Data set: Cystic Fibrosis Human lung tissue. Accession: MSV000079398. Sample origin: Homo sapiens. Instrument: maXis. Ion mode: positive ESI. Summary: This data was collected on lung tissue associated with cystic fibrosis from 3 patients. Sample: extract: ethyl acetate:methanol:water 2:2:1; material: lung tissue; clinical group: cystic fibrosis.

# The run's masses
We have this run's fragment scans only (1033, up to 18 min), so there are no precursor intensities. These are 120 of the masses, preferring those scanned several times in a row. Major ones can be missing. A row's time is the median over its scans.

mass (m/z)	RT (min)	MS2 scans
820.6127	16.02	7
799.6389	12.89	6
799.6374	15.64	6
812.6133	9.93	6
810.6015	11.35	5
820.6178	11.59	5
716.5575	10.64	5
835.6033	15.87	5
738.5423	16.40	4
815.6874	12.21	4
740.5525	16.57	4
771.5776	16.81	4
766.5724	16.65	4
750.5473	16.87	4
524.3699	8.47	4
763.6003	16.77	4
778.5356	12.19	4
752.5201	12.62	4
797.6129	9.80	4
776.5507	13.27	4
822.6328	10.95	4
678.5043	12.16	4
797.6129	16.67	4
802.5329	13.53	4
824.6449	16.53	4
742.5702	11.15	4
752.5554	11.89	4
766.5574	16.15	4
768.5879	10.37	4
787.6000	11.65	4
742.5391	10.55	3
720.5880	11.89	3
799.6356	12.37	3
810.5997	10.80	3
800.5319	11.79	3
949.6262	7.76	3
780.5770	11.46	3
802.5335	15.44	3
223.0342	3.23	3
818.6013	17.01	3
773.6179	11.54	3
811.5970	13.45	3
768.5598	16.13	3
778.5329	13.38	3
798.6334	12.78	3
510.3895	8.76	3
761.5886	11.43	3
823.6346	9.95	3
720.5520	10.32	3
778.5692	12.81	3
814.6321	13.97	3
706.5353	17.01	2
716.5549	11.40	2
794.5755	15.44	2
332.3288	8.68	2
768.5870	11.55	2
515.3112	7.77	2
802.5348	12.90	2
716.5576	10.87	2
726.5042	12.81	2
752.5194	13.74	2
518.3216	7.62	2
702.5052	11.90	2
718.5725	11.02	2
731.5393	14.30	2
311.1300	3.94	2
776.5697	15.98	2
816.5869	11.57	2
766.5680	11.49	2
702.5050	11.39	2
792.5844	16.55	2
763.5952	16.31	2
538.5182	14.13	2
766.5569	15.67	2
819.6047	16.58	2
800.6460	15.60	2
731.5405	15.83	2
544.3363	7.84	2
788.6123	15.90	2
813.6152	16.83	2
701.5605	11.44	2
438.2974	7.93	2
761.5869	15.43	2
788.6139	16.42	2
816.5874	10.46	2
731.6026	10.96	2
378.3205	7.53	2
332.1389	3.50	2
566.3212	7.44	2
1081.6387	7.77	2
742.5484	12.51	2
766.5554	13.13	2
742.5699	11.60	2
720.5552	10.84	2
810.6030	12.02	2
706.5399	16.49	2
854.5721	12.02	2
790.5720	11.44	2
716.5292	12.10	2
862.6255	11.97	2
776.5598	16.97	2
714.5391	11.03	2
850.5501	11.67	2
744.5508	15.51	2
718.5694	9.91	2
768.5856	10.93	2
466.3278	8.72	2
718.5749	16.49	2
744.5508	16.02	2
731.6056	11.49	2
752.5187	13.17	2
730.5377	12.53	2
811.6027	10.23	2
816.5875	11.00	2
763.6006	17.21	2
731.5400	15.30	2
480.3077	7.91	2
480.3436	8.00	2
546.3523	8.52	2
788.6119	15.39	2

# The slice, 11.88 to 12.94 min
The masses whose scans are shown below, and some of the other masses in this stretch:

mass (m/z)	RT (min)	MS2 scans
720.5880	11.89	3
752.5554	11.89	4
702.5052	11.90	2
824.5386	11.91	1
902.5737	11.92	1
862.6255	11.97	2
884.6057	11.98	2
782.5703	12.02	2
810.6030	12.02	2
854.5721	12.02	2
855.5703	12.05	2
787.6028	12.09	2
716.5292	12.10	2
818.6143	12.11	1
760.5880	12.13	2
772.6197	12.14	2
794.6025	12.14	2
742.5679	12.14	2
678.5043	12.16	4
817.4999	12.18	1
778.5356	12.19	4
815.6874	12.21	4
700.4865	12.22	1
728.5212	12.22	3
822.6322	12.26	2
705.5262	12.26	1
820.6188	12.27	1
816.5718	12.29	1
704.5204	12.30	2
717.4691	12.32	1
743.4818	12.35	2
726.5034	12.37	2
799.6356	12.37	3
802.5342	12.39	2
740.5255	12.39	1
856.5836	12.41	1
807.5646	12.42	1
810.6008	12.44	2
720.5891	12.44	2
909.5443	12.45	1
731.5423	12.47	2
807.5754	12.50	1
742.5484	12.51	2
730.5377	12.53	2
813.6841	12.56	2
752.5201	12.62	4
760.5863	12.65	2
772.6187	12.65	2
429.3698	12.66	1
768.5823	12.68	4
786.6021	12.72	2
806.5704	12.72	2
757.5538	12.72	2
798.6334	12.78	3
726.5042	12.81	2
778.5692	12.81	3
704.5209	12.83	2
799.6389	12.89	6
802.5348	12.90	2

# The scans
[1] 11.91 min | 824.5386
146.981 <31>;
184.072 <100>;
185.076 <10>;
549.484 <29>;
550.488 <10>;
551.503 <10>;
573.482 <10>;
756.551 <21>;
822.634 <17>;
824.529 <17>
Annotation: Best ion formula, uncertain: C45H79NO10P+. Estimated probability 0.52.
Peak assignments: 551.503 = C35H67O4+

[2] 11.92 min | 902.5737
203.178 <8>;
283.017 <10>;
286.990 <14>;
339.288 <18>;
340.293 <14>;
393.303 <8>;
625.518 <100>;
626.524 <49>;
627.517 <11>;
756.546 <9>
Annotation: Composition C47H85NO13P+; not identified further. Estimated probability 0.97. Likely class: Glycerophospholipids.
Peak assignments: 339.288 = C21H39O3+; 203.178 = C15H23+

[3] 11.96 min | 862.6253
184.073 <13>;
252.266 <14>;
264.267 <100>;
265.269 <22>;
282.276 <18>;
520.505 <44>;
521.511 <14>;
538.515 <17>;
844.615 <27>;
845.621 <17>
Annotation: [M+H]+ of C46H87NO13. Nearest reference: Hex2Cer 18:1;O2/16:0; the fit is partial. Double-bond positions are not determined. Belongs to dihexosylceramide.
Peak assignments: 844.615 = C46H86NO12+ (H2O lost); 538.515 = C34H68NO3+; 282.276 = C18H36NO+; 264.267 = C18H34N+; 252.266 = C17H34N+

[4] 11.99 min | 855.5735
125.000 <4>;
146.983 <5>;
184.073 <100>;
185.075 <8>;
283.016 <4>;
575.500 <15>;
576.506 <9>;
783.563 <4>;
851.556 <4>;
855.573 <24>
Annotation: Probably PC 42:10, C50H80NO8P, as [M+H]+. The selected precursor is its M+1 isotope peak. Estimated probability 0.84.

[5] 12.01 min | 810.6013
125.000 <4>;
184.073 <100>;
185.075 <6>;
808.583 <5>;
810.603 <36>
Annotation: phosphatidylcholine; PC 38:4; C46H84NO8P; [M+H]+. Only the total of carbons and double bonds is known.

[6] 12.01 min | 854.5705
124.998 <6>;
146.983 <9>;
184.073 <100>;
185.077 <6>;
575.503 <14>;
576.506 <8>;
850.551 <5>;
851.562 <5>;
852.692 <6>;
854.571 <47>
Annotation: Elutes with scan 5, and together they fit one molecule, C46H84NO8P, as [M+H]+ there and [M+2Na-H]+ here. Going by this scan only: [M+H]+ of PC 42:10, C50H80NO8P. Estimated probability 0.93.
Peak assignments: 576.506 = C33H71NO4P+; 575.503 = C37H67O4+

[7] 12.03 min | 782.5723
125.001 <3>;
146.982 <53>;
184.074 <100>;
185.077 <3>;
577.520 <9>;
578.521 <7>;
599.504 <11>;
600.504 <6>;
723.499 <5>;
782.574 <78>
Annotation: Composition C42H82NNaO8P+; not identified further. Estimated probability 0.97. Likely class: Glycerophospholipids.
Peak assignments: 782.574 = C42H82NNaO8P+ precursor; 723.499 = C39H73NaO8P+ (C3H9N lost); 600.504 = C33H72NNaO4P+

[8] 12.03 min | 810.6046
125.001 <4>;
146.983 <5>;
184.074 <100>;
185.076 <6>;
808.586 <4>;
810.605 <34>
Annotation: Likely formula C46H84NO8P ([M+H]+, ion C46H85NO8P+). Estimated probability 0.97. Likely class: Glycerophospholipids.

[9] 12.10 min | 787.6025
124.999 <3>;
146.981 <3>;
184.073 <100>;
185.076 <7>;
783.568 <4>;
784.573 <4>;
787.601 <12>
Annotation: Best ion formula, uncertain: C44H85NO8P+. Estimated probability 0.90. Likely class: Glycerophospholipids. The selected precursor is its M+1 isotope peak.

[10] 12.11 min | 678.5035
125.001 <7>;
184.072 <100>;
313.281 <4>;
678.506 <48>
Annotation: Likely formula C36H72NO8P ([M+H]+, ion C36H73NO8P+). Estimated probability 0.91. Likely class: Glycerophospholipids.

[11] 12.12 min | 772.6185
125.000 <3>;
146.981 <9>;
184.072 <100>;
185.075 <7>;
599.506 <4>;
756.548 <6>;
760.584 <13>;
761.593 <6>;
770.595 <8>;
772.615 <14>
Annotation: A weak lead: PC O-36:2, C44H86NO7P, [M+H]+. A better scan would help confirm this. Estimated probability 0.68.

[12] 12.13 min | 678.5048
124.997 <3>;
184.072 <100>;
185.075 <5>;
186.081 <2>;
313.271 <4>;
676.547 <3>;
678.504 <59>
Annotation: phosphatidylcholine; PC 28:0; C36H72NO8P; [M+H]+.
Peak assignments: 678.504 = C36H73NO8P+ precursor; 313.271 = C19H37O3+

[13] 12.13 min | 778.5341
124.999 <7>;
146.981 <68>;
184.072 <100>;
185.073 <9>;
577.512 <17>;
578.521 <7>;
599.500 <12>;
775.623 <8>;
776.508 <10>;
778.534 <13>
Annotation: Likely formula C44H76NO8P ([M+H]+, ion C44H77NO8P+). Estimated probability 0.90. Likely class: Glycerophospholipids.

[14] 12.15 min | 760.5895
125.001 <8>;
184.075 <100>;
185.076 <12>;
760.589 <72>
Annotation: Likely formula C42H82NO8P ([M+H]+, ion C42H83NO8P+). Estimated probability 0.98. Likely class: Glycerophospholipids.

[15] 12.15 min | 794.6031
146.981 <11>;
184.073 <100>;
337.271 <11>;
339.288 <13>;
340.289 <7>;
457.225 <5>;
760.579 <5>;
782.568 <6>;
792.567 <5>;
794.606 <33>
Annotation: Likely formula C46H84NO7P ([M+H]+, ion C46H85NO7P+). Estimated probability 0.92. Likely class: Glycerophospholipids.
Peak assignments: 794.606 = C46H85NO7P+ precursor; 339.288 = C21H39O3+; 337.271 = C21H37O3+

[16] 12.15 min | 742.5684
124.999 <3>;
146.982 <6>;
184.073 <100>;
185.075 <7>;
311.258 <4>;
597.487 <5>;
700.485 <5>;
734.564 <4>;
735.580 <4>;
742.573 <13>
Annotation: Best ion formula, uncertain: C42H81NO7P+. A better scan would help confirm this. Estimated probability 0.74.

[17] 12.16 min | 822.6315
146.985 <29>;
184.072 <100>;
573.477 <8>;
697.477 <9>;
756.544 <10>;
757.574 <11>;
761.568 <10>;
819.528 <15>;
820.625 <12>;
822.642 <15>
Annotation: Likely formula C48H88NO7P ([M+H]+, ion C48H89NO7P+). Estimated probability 0.88. Likely class: Glycerophospholipids. A better scan would help confirm this.

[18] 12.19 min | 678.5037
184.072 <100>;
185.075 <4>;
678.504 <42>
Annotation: Lipid: PC 28:0 (C36H72NO8P, [M+H]+).

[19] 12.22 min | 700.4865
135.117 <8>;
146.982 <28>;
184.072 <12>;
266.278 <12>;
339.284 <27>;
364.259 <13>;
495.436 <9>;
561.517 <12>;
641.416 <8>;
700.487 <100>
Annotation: Elutes with scan 12, and the two masses fit one molecule, C36H72NO8P, as [M+H]+ there and [M+Na]+ here. Going by this scan only: Composition C38H71NO8P+; not identified further. Estimated probability 0.92. Likely class: Glycerophospholipids. A better scan would help confirm this.
Peak assignments: 700.487 = C38H71NO8P+ precursor; 641.416 = C35H62O8P+ (C3H9N lost); 364.259 = C18H39NO4P+; 135.117 = C10H15+

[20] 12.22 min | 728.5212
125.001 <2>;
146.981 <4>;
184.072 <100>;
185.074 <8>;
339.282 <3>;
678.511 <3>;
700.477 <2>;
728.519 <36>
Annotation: Likely formula C40H74NO8P ([M+H]+, ion C40H75NO8P+). Estimated probability 0.91. Likely class: Glycerophospholipids.

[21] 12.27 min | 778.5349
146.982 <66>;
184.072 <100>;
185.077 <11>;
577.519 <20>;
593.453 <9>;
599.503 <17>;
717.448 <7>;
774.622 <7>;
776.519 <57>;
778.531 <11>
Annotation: Likely formula C44H76NO8P ([M+H]+, ion C44H77NO8P+). Estimated probability 0.85. Likely class: Glycerophospholipids.
Peak assignments: 778.531 = C44H77NO8P+ precursor; 599.503 = C39H67O4+; 577.519 = C37H69O4+

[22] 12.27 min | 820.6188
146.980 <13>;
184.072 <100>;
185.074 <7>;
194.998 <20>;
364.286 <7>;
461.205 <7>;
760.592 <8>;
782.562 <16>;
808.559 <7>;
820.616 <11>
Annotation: Probably PC O-40:6, C48H86NO7P, as [M+H]+. A better scan would help confirm this. Estimated probability 0.80.
Peak assignments: 760.592 = C46H83NO5P+ (C2H4O2 lost); 364.286 = C22H38NO3+

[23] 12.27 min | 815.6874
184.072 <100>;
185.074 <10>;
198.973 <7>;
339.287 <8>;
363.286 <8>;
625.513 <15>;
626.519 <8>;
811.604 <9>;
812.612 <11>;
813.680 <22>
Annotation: A weak lead: SM 42:2;O2, C47H93N2O6P, [M+H]+. The selected precursor is its M+2 isotope peak. Estimated probability 0.51.

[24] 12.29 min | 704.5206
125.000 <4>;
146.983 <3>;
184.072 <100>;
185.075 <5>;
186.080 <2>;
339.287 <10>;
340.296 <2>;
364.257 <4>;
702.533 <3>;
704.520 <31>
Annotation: Likely formula C38H74NO8P ([M+H]+, ion C38H75NO8P+). Estimated probability 0.91. Likely class: Glycerophospholipids.
Peak assignments: 704.520 = C38H75NO8P+ precursor; 339.287 = C21H39O3+

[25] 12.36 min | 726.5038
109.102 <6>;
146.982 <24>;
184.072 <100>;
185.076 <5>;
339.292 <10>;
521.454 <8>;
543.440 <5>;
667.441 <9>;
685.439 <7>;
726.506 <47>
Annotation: Comes out with scan 24, and together they fit one molecule, C38H74NO8P, as [M+H]+ there and [M+Na]+ here. The ion is then C38H74NNaO8P+.
Peak assignments: 726.506 = C38H74NNaO8P+ precursor; 109.102 = C8H13+

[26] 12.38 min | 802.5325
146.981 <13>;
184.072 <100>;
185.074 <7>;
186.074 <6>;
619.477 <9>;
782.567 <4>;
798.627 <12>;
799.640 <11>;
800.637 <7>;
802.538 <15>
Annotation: Composition C44H78NNaO8P+; not identified further. Estimated probability 0.97. Likely class: Glycerophospholipids. This ion alone may not settle the call.

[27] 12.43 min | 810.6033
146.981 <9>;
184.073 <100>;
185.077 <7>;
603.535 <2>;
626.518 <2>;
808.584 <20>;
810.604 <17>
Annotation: Likely formula C46H84NO8P ([M+H]+, ion C46H85NO8P+). Estimated probability 0.94. Likely class: Glycerophospholipids.

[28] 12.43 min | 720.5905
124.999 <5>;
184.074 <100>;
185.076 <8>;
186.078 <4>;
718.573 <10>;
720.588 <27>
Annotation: Lipid: PC O-32:0 (C40H82NO7P, [M+H]+). Only the total of carbons and double bonds is known.

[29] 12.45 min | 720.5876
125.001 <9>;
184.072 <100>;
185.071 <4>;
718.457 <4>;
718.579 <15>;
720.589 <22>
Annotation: ether phosphatidylcholine; PC O-32:0; C40H82NO7P; [M+H]+.

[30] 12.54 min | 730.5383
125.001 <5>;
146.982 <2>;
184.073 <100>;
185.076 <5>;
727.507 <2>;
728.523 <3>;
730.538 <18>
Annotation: Composition C40H77NO8P+; not identified further. Estimated probability 1.00. Likely class: Glycerophospholipids.

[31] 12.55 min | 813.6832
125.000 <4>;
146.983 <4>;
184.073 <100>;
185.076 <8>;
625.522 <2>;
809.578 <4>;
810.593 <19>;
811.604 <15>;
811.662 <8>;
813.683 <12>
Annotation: Likely formula C47H93N2O6P ([M+H]+, ion C47H94N2O6P+). Estimated probability 0.94. Likely class: Sphingolipids.

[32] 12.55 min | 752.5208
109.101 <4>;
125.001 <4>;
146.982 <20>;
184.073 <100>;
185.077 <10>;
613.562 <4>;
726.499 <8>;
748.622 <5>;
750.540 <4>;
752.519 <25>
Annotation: Composition C40H76NNaO8P+; not identified further. Estimated probability 0.96. Likely class: Glycerophospholipids. This ion alone may not settle the call.
Peak assignments: 752.519 = C40H76NNaO8P+ precursor; 109.101 = C8H13+

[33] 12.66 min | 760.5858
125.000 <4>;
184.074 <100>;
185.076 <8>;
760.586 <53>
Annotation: Likely formula C42H82NO8P ([M+H]+, ion C42H83NO8P+). Estimated probability 0.98. Likely class: Glycerophospholipids.

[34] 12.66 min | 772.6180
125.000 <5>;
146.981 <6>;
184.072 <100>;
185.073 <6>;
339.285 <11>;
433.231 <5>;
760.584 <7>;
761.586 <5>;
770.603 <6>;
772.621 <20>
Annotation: A weak lead: PC O-36:2, C44H86NO7P, [M+H]+. A better scan would help confirm this. Estimated probability 0.62.
Peak assignments: 772.621 = C44H87NO7P+ precursor; 433.231 = C21H38O7P+

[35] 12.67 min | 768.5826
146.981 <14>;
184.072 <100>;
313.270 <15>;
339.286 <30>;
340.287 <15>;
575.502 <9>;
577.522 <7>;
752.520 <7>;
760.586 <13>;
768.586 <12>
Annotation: Probably PC O-36:4, C44H82NO7P, as [M+H]+. A better scan would help confirm this. Estimated probability 0.81.
Peak assignments: 768.586 = C44H83NO7P+ precursor; 577.522 = C37H69O4+; 575.502 = C37H67O4+; 339.286 = C21H39O3+; 313.270 = C19H37O3+

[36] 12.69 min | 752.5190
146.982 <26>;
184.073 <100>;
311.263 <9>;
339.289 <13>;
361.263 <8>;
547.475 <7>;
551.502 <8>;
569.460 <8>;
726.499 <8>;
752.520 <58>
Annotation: Likely formula C42H74NO8P ([M+H]+, ion C42H75NO8P+). Estimated probability 0.78.
Peak assignments: 752.520 = C42H75NO8P+ precursor; 726.499 = C40H73NO8P+ (C2H2 lost); 569.460 = C37H61O4+; 551.502 = C35H67O4+; 547.475 = C35H63O4+; 339.289 = C21H39O3+

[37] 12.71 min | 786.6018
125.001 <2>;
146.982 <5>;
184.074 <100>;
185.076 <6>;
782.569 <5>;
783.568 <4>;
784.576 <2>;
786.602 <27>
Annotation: Composition C44H85NO8P+; not identified further. Estimated probability 1.00. Likely class: Glycerophospholipids.

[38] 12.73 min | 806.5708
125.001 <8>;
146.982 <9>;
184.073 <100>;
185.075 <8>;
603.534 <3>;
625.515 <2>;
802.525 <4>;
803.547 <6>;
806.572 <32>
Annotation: Likely formula C46H80NO8P ([M+H]+, ion C46H81NO8P+). Estimated probability 0.90. Likely class: Glycerophospholipids.

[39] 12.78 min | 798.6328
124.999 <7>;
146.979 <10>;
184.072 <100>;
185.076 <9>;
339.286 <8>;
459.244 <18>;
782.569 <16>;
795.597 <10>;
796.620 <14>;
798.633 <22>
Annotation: Likely formula C46H88NO7P ([M+H]+, ion C46H89NO7P+). Estimated probability 0.91. Likely class: Glycerophospholipids.
Peak assignments: 798.633 = C46H89NO7P+ precursor; 339.286 = C21H39O3+

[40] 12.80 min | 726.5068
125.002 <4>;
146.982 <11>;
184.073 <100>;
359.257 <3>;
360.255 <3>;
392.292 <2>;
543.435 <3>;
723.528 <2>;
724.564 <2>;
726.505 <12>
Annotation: Composition C38H74NNaO8P+; not identified further. Estimated probability 0.95. Likely class: Glycerophospholipids. This ion alone may not settle the call.

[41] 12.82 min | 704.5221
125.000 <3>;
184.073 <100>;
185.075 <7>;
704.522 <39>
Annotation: [M+H]+ of PC 30:1, C38H74NO8P (rule-based lipid annotation).

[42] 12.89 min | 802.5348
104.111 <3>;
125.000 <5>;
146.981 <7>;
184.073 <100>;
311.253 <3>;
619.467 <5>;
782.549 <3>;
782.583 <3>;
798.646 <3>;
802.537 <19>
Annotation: Composition C44H78NNaO8P+; not identified further. Estimated probability 0.94. Likely class: Glycerophospholipids.

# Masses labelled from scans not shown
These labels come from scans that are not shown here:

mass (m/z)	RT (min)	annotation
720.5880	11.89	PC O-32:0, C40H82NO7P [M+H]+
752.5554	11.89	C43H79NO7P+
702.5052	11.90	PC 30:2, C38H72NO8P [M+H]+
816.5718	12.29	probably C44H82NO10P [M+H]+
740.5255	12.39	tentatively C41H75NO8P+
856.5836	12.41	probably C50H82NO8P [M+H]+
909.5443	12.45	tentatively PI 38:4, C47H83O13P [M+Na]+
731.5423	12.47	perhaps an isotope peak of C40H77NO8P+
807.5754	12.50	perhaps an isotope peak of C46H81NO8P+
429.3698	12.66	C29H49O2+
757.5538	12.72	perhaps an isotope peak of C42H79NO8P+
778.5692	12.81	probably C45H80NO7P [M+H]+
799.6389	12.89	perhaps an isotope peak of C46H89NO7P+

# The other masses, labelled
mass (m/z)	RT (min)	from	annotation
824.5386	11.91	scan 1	tentatively C45H79NO10P+
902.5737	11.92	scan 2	C47H85NO13P+
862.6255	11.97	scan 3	tentatively Hex2Cer 18:1;O2/16:0 or an isomer, C46H87NO13 [M+H]+
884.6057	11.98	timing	probably [M+Na]+ of the molecule that gives 862.6255 (tentatively Hex2Cer 18:1;O2/16:0 or an isomer)
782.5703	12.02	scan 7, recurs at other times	C42H82NNaO8P+ (perhaps background, or a peak's tail)
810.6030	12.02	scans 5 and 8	PC 38:4, C46H84NO8P [M+H]+
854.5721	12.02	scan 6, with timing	PC 42:10, C50H80NO8P [M+H]+, though it may just be [M+2Na-H]+ of the molecule that gives 810.6030 (PC 38:4)
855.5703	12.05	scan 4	perhaps an isotope peak of C50H81NO8P+
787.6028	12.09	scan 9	perhaps an isotope peak of C44H85NO8P+
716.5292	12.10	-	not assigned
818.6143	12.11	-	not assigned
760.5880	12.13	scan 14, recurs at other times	probably C42H82NO8P [M+H]+ (perhaps background, or a peak's tail)
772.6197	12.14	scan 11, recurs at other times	tentatively PC O-36:2, C44H86NO7P [M+H]+ (perhaps background, or a peak's tail)
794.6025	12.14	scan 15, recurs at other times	probably C46H84NO7P [M+H]+ (perhaps background, or a peak's tail)
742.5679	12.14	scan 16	tentatively C42H81NO7P+
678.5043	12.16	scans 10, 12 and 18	PC 28:0, C36H72NO8P [M+H]+
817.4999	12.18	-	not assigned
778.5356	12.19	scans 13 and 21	probably C44H76NO8P [M+H]+
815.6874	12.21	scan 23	perhaps an isotope peak of C47H94N2O6P+
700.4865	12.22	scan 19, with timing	probably C38H71NO8P+, though it may just be [M+Na]+ of the molecule that gives 678.5043 (PC 28:0)
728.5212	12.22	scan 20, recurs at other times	probably C40H74NO8P [M+H]+ (perhaps background, or a peak's tail)
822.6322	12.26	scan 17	probably C48H88NO7P [M+H]+
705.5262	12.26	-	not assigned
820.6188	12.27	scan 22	likely PC O-40:6, C48H86NO7P [M+H]+
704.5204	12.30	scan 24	probably C38H74NO8P [M+H]+
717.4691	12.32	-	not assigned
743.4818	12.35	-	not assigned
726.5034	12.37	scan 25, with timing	probably [M+Na]+ of the molecule that gives 704.5204 (C38H74NO8P)
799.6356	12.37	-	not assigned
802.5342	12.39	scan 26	probably C44H78NNaO8P+
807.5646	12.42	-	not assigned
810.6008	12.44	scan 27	probably C46H84NO8P [M+H]+
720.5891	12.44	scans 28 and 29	PC O-32:0, C40H82NO7P [M+H]+
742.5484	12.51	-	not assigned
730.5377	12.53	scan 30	C40H77NO8P+
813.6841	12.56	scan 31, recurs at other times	probably C47H93N2O6P [M+H]+ (perhaps background, or a peak's tail)
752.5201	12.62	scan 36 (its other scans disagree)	probably C42H74NO8P [M+H]+
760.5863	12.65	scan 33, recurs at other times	probably C42H82NO8P [M+H]+ (perhaps background, or a peak's tail)
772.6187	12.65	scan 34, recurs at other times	tentatively PC O-36:2, C44H86NO7P [M+H]+ (perhaps background, or a peak's tail)
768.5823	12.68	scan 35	likely PC O-36:4, C44H82NO7P [M+H]+
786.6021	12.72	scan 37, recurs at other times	C44H85NO8P+ (perhaps background, or a peak's tail)
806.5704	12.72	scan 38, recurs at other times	probably C46H80NO8P [M+H]+ (perhaps background, or a peak's tail)
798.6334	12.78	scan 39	probably C46H88NO7P [M+H]+
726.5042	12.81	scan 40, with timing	probably [M+Na]+ of the molecule that gives 704.5209 (PC 30:1)
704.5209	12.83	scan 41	PC 30:1, C38H74NO8P [M+H]+
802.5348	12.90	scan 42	C44H78NNaO8P+

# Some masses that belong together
- At 11.97 min, 2 masses probably come from one molecule, tentatively Hex2Cer 18:1;O2/16:0 or an isomer (C46H87NO13): 862.6255 [M+H]+ and 884.6057 [M+Na]+.
- At 12.30 min, 2 masses probably come from one molecule, C38H74NO8P: 704.5204 [M+H]+ and 726.5034 [M+Na]+.
- At 12.83 min, 2 masses probably come from one molecule, PC 30:1 (C38H74NO8P): 704.5209 [M+H]+ and 726.5042 [M+Na]+.